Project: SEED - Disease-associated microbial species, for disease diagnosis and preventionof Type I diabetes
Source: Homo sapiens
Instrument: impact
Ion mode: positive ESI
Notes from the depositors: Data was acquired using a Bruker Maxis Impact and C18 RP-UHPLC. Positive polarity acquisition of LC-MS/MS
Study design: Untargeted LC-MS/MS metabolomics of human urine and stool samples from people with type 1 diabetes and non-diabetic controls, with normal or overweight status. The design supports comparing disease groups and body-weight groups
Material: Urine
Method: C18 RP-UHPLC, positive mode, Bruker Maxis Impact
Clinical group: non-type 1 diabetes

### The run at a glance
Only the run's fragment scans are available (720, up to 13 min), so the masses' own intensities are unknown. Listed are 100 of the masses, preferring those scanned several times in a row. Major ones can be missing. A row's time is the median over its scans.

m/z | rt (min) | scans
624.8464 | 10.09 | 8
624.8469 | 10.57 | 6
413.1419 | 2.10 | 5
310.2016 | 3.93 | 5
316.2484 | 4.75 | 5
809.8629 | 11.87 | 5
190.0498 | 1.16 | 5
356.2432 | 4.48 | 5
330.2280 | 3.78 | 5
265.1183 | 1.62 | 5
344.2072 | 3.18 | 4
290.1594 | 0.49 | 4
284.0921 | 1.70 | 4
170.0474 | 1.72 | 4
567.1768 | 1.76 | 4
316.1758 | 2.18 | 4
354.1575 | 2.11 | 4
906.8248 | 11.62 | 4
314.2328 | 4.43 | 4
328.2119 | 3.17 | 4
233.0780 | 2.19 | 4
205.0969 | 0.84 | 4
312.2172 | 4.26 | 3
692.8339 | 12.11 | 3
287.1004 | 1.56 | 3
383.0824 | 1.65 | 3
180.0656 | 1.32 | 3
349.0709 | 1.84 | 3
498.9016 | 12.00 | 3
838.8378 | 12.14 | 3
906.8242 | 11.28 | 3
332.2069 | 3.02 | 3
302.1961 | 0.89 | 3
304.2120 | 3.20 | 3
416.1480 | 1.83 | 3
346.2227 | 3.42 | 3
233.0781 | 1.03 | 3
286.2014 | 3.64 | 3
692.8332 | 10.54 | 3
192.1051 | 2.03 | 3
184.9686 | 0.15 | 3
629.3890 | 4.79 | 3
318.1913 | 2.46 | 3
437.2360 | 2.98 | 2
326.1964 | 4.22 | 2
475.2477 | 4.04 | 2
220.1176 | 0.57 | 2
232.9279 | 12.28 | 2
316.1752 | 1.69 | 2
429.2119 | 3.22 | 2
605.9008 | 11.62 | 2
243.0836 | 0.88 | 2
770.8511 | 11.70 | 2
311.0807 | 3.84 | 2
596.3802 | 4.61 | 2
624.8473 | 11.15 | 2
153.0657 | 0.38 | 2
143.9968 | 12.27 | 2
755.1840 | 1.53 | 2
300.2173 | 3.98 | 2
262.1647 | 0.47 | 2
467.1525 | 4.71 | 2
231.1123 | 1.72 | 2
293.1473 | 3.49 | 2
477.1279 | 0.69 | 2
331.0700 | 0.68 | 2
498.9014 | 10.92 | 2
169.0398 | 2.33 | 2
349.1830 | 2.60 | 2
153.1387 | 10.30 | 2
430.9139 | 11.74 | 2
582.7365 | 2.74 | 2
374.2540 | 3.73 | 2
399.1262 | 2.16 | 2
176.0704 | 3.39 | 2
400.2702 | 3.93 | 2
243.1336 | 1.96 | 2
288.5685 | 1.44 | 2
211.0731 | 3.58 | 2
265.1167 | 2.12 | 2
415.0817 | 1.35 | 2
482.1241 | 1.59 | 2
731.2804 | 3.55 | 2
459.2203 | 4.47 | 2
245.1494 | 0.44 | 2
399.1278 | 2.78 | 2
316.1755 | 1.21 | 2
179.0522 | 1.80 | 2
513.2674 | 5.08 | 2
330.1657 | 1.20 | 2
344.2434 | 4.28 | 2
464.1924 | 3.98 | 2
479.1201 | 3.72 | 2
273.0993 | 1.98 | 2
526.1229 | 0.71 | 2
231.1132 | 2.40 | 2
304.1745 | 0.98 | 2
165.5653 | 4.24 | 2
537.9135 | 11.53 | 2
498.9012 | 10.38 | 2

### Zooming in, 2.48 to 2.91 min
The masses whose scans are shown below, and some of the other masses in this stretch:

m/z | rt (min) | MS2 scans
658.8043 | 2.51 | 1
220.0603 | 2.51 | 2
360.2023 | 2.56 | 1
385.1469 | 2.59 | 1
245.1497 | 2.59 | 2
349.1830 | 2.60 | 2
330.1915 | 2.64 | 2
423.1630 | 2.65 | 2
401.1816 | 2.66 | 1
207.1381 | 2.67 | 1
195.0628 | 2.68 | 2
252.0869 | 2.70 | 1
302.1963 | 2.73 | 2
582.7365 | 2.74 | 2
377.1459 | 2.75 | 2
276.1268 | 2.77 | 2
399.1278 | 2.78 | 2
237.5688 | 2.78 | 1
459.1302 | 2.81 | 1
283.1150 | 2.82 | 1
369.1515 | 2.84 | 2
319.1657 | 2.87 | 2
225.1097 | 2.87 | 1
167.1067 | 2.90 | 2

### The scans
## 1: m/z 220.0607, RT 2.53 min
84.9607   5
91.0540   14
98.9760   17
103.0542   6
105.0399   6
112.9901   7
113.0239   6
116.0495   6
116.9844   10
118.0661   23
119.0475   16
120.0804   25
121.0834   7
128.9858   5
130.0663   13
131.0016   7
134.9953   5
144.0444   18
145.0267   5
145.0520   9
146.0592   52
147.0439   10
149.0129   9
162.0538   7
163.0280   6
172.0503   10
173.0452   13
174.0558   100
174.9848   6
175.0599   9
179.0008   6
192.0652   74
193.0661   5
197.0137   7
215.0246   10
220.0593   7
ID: Tentative composition C11H10NO4+. This spectrum alone may not be enough to confirm it. Confidence 0.61.
Peaks:
220.0593 C11H10NO4+ (precursor)
192.0652 C10H10NO3+ (CO lost)
174.0558 C10H8NO2+ (CH2O2 lost)
147.0439 C9H7O2+ (C2H3NO2 lost)
144.0444 C9H6NO+ (C2H4O3 lost)
130.0663 C9H8N+ (C2H2O4 lost)
120.0804 C8H10N+ (C3O4 lost)
118.0661 C8H8N+
116.0495 C8H6N+
113.0239 C5H5O3+
103.0542 C8H7+
91.0540 C7H7+
Chance of each structure for C11H9NO4 [M+H]+:
4-hydroxy-8-methoxyquinoline-2-carboxylic acid, COc1cccc2c(O)cc(C(=O)O)nc12 0.22
something else 0.78

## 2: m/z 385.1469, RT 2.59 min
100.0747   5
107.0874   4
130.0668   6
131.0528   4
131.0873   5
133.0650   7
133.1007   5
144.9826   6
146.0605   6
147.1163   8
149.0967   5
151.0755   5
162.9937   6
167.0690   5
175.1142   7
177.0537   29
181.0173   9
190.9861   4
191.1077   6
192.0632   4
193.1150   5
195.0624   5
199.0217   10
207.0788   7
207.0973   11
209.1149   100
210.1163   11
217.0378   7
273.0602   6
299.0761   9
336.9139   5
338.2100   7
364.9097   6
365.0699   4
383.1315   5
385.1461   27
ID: Tentative composition C16H26NaO9+. Confidence 0.81.
Peaks:
385.1461 C16H26NaO9+ (precursor)
273.0602 C11H13O8+
209.1149 C10H18NaO3+
199.0217 C6H8NaO6+
195.0624 C8H12NaO4+
191.1077 C12H15O2+
167.0690 C7H12NaO3+
151.0755 C9H11O2+
149.0967 C10H13O+
147.1163 C11H15+
133.1007 C10H13+
133.0650 C9H9O+

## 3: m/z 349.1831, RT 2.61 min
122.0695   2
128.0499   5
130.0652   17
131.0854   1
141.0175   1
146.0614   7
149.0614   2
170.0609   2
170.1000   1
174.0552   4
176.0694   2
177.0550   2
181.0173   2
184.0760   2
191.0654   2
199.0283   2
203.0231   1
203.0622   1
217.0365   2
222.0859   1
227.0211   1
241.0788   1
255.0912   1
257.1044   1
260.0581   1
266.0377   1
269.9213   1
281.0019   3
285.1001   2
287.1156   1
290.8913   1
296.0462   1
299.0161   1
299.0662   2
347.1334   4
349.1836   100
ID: Tentative composition C14H30NaO8+. This ion alone may not settle the call.

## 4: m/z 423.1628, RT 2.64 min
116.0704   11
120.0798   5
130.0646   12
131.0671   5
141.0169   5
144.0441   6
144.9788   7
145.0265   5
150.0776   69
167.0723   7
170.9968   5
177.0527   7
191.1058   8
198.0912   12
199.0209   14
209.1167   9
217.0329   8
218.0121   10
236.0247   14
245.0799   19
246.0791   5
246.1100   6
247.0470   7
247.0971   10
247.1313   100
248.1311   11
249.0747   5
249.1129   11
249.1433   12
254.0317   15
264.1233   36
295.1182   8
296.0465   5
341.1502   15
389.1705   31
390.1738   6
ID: Ion formula C19H28NaO9+; adduct and structure open. This ion alone may not settle the call. Some main peaks are unassigned, so the spectrum may be mixed.

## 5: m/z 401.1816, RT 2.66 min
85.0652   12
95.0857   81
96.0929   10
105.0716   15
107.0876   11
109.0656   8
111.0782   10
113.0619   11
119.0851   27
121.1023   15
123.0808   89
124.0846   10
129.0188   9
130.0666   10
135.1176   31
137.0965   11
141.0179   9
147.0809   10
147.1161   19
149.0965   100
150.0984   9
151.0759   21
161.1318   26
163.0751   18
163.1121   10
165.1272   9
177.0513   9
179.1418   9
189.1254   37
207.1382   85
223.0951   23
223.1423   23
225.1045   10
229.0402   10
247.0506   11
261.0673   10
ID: C19H29O9+; most likely C19H28O9 as [M+H]+. No structure assigned. Confidence 0.81.
Peaks:
207.1382 C13H19O2+
165.1272 C11H17O+
163.1121 C11H15O+
163.0751 C10H11O2+
161.1318 C12H17+
151.0759 C9H11O2+
149.0965 C10H13O+
147.1161 C11H15+
147.0809 C10H11O+
141.0179 C6H5O4+
137.0965 C9H13O+
135.1176 C10H15+
129.0188 C5H5O4+
123.0808 C8H11O+
121.1023 C9H13+
119.0851 C9H11+
109.0656 C7H9O+
95.0857 C7H11+
85.0652 C5H9O+

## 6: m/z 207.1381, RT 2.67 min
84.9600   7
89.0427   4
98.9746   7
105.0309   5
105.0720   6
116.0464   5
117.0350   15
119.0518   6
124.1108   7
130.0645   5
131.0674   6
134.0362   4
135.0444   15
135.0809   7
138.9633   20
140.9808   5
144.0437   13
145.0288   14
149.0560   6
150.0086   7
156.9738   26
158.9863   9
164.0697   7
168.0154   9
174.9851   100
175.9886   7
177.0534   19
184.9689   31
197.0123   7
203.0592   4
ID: Tentative composition C13H19O2+. Some main peaks are unassigned, so the spectrum may be mixed.

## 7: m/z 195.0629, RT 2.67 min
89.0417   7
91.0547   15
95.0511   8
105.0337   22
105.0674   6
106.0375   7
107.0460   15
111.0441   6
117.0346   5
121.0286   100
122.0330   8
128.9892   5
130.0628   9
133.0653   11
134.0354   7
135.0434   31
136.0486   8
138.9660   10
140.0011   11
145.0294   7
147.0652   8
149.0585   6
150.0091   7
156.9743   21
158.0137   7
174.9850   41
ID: Low-mass fragments fit 111.0441 C6H7O2+.

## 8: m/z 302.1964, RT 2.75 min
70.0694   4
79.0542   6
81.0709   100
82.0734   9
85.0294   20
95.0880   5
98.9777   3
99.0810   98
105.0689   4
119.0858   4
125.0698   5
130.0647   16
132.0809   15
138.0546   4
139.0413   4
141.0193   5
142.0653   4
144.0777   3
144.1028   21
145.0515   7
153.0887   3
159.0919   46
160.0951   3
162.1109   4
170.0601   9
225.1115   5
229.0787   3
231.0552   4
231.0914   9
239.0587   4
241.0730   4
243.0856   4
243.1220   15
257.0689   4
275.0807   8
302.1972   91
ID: Tentative composition C15H28NO5+. A better scan would help confirm this. Confidence 0.87.
Peaks:
302.1972 C15H28NO5+ (precursor)
243.1220 C12H19O5+ (C3H9N lost)
144.1028 C7H14NO2+
142.0653 C10H8N+
141.0193 C6H5O4+
138.0546 C7H8NO2+
132.0809 C9H10N+
130.0647 C9H8N+
99.0810 C6H11O+
85.0294 C4H5O2+
81.0709 C6H9+
79.0542 C6H7+

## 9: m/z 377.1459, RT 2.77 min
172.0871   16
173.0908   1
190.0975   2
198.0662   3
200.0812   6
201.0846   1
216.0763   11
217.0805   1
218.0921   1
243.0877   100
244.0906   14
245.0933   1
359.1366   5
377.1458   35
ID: Level 2: Riboflavin | C17H20N4O6 | [M+H]+ | Cc1cc2nc3c(=O)[nH]c(=O)nc-3n(CC(O)C(O)C(O)CO)c2cc1C Stereochemistry is not determined.
Peaks:
377.1458 C17H21N4O6+ (precursor)
359.1366 C17H19N4O5+ (H2O lost)
200.0812 C11H10N3O+
198.0662 C11H8N3O+
172.0871 C10H10N3+

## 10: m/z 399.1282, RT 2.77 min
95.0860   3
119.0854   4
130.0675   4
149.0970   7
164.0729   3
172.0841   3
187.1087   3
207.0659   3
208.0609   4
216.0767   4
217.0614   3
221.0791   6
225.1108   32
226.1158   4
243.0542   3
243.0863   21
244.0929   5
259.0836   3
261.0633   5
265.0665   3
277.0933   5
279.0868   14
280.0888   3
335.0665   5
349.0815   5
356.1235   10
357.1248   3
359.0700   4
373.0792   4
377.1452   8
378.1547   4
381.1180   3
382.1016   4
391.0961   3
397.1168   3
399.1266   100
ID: Comes out with scan 9, and together they fit one molecule, C17H20N4O6, as [M+H]+ there and [M+Na]+ here. [M+Na]+ of C17H20N4O6; best candidate, uncertain: Riboflavin, Cc1cc2nc3c(=O)[nH]c(=O)nc-3n(CC(O)C(O)C(O)CO)c2cc1C. Confidence 0.56.
Peaks:
399.1266 C17H20N4NaO6+ (precursor)
382.1016 C17H17N3NaO6+ (NH3 lost)
381.1180 C17H18N4NaO5+ (H2O lost)
356.1235 C16H19N3NaO5+ (HNCO lost)
277.0933 C12H13N4O4+
244.0929 C9H14N3O5+
221.0791 C10H14NaO4+
217.0614 C11H9N2O3+
216.0767 C11H10N3O2+
208.0609 C10H10NO4+
172.0841 C8H11N3Na+
149.0970 C10H13O+
119.0854 C9H11+
95.0860 C7H11+
Chance of each structure for C17H20N4O6 [M+Na]+:
Riboflavin, Cc1cc2nc3c(=O)[nH]c(=O)nc-3n(CC(O)C(O)C(O)CO)c2cc1C 0.56
Cc1ccc2c(nc3c(=O)[nH]c(=O)nc-3n2CC(O)C(O)C(O)CO)c1C 0.05
something else 0.39

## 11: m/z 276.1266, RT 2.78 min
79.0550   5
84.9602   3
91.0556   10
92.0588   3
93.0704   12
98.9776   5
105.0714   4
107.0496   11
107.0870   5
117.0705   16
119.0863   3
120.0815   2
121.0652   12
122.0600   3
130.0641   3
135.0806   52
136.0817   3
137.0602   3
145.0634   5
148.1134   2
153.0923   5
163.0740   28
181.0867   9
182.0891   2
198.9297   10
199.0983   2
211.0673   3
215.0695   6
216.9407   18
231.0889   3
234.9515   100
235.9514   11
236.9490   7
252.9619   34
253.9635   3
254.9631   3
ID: Low-mass fragments fit 117.0705 C9H9+, 93.0704 C7H9+.

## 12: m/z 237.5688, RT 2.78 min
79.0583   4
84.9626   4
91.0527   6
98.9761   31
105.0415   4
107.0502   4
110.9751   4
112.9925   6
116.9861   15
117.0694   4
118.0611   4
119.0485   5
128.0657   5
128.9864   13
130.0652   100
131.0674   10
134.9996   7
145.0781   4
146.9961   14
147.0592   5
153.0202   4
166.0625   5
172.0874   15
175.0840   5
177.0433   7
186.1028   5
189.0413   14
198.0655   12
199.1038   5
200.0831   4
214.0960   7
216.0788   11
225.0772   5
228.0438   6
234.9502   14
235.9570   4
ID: Not annotated.

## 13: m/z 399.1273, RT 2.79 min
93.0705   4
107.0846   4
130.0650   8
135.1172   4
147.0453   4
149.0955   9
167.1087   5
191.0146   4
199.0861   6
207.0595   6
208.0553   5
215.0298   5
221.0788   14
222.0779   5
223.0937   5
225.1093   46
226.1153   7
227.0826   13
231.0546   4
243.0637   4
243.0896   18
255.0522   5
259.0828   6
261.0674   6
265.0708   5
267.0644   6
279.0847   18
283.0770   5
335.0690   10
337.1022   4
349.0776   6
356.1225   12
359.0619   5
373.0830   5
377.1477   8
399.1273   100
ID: Comes out with scan 9, and the two masses fit one molecule, C17H20N4O6, as [M+H]+ there and [M+Na]+ here. The ion is then C17H20N4NaO6+.
Peaks:
399.1273 C17H20N4NaO6+ (precursor)
356.1225 C16H19N3NaO5+ (HNCO lost)
259.0828 C12H11N4O3+
243.0896 C15H12N2Na+
243.0637 C12H12NaO4+
221.0788 C10H14NaO4+
215.0298 C7H7N2O6+
208.0553 C3H11N3NaO6+
207.0595 C4H12N2NaO6+
199.0861 C12H11N2O+
149.0955 C10H13O+
135.1172 C10H15+
130.0650 C9H8N+
93.0705 C7H9+

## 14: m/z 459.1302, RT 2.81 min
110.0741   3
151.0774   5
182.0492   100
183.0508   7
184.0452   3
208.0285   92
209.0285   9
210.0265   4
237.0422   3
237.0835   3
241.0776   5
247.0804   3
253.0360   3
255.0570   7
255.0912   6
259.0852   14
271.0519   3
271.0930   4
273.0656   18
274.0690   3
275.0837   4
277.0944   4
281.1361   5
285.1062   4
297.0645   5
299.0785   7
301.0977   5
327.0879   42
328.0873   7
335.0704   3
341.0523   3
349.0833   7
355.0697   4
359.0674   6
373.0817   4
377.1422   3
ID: [M+H]+ of C16H22N6O8S, probably CSc1nc(NC(=O)NC(C(=O)O)C(C)O)c2ncn(C3OC(CO)C(O)C3O)c2n1. Confidence 0.70.
Peaks:
355.0697 C13H15N4O6S+
328.0873 C15H14N5O2S+
327.0879 C11H15N6O4S+ (*n1cnc2c(NC(=O)NC(C(=O)O)C(C)O)nc(SC)nc21)
301.0977 C11H17N4O4S+
281.1361 C11H17N6O3+
273.0656 C9H13N4O4S+
259.0852 C8H19O7S+
255.0912 C10H15N4O2S+
255.0570 C5H11N4O8+
241.0776 C5H13N4O7+
Chance of each structure for C16H22N6O8S [M+H]+:
CSc1nc(NC(=O)NC(C(=O)O)C(C)O)c2ncn(C3OC(CO)C(O)C3O)c2n1 0.70
something else 0.30

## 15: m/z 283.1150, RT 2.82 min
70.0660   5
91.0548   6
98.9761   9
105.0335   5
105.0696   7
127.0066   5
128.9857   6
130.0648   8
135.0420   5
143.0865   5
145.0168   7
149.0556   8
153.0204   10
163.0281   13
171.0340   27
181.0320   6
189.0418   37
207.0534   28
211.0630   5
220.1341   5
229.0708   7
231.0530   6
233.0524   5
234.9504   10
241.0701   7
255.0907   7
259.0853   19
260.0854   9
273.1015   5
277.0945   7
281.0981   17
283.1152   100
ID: Low-mass fragments fit 130.0648 C9H8N+, 105.0696 C8H9+, 91.0548 C7H7+. Commonly read as 130.0648 (indole methylene), 91.0548 (benzyl or tropylium), though other structures fit.

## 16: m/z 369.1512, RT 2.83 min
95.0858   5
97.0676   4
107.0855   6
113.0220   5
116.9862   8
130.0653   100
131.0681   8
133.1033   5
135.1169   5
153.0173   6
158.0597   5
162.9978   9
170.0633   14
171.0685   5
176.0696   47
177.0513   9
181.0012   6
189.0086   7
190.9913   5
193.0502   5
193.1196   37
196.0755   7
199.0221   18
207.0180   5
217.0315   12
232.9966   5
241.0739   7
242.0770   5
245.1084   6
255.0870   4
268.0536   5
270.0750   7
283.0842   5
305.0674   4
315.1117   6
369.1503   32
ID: Losses from the precursor: C6H8O6 to 193.1196. Low-mass fragments fit 135.1169 C10H15+, 130.0653 C9H8N+, 107.0855 C8H11+. Commonly read as 130.0653 (indole methylene), though other structures fit.

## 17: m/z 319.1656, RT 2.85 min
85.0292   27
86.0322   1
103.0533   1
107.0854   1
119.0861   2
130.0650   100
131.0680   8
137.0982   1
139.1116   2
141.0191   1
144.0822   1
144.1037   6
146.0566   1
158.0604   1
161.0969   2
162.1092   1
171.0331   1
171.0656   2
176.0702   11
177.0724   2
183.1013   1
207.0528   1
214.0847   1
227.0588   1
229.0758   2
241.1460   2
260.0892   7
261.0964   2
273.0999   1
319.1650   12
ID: [M+H]+ of C17H22N2O4; best candidate, uncertain: C[N+](C)(C)CC(CC(=O)[O-])OC(=O)Cc1c[nH]c2ccccc12. Confidence 0.63.
Peaks:
319.1650 C17H23N2O4+ (precursor)
176.0702 C10H10NO2+
130.0650 C9H8N+
85.0292 C4H5O2+
Chance of each structure for C17H22N2O4 [M+H]+:
C[N+](C)(C)CC(CC(=O)[O-])OC(=O)Cc1c[nH]c2ccccc12 0.63
something else 0.37

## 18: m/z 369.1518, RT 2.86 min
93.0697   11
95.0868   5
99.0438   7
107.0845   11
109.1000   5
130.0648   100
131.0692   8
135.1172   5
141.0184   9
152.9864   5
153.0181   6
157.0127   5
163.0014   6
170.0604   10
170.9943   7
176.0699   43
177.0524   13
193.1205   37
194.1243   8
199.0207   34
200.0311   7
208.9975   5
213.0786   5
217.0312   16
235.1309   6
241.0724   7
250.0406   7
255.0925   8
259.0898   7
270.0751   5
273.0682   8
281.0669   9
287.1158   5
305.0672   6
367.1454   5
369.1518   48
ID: Tentative composition C16H26NaO8+.

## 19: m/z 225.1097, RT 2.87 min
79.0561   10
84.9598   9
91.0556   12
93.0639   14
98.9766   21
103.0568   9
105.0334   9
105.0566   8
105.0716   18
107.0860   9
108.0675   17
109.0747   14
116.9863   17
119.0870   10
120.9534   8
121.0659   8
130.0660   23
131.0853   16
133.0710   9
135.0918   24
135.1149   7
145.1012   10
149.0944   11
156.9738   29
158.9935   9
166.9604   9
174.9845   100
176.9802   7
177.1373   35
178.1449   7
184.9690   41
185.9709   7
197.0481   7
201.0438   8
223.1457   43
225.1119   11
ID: Tentative composition C10H18NaO4+. A better scan would help confirm this. Some main peaks are unassigned, so the spectrum may be mixed.

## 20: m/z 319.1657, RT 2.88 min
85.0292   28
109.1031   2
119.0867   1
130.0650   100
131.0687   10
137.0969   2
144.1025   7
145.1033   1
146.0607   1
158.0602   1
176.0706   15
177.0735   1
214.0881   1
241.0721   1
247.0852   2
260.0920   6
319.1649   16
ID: [M+H]+ of C17H22N2O4; best candidate, uncertain: C[N+](C)(C)CC(CC(=O)[O-])OC(=O)Cc1c[nH]c2ccccc12. Confidence 0.64.
Peaks:
319.1649 C17H23N2O4+ (precursor)
260.0920 C14H14NO4+ (C3H9N lost)
176.0706 C10H10NO2+
144.1025 C7H14NO2+
130.0650 C9H8N+
85.0292 C4H5O2+
Chance of each structure for C17H22N2O4 [M+H]+:
C[N+](C)(C)CC(CC(=O)[O-])OC(=O)Cc1c[nH]c2ccccc12 0.64
something else 0.36

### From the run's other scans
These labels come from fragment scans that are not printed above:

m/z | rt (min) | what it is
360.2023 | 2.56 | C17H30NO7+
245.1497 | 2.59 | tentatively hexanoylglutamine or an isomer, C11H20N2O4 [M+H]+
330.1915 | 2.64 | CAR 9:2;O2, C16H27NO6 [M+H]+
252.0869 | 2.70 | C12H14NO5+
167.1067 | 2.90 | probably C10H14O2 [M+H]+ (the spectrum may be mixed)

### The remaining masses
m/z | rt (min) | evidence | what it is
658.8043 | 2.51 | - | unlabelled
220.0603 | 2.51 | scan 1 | tentatively C11H10NO4+
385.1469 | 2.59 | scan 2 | tentatively C16H26NaO9+
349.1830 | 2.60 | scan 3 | tentatively C14H30NaO8+
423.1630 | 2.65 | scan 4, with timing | probably [M+Na]+ of the molecule that gives 401.1816 (C19H28O9)
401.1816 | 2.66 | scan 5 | probably C19H28O9 [M+H]+
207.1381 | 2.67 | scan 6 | tentatively C13H19O2+ (the spectrum may be mixed)
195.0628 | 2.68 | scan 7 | unlabelled
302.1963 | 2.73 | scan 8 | tentatively C15H28NO5+
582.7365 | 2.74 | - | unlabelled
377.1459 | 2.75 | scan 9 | putatively Riboflavin, C17H20N4O6 [M+H]+
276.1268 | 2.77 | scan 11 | unlabelled
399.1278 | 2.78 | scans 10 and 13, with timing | probably [M+Na]+ of the molecule that gives 377.1459 (putatively Riboflavin)
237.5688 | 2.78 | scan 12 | unlabelled
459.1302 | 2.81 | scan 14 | likely CSc1nc(NC(=O)NC(C(=O)O)C(C)O)c2ncn(C3OC(CO)C(O)C3O)c2n1, C16H22N6O8S [M+H]+
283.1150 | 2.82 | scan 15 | unlabelled
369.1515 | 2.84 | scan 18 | tentatively C16H26NaO8+
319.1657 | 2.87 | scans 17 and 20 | tentatively C[N+](C)(C)CC(CC(=O)[O-])OC(=O)Cc1c[nH]c2ccccc12, C17H22N2O4 [M+H]+
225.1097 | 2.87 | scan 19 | tentatively C10H18NaO4+ (the spectrum may be mixed)

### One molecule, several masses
- At 2.66 min, 2 masses probably come from one molecule, C19H28O9: 401.1816 [M+H]+ and 423.1630 [M+Na]+.
- At 2.75 min, 2 masses probably come from one molecule, putatively Riboflavin (C17H20N4O6): 377.1459 [M+H]+ and 399.1278 [M+Na]+.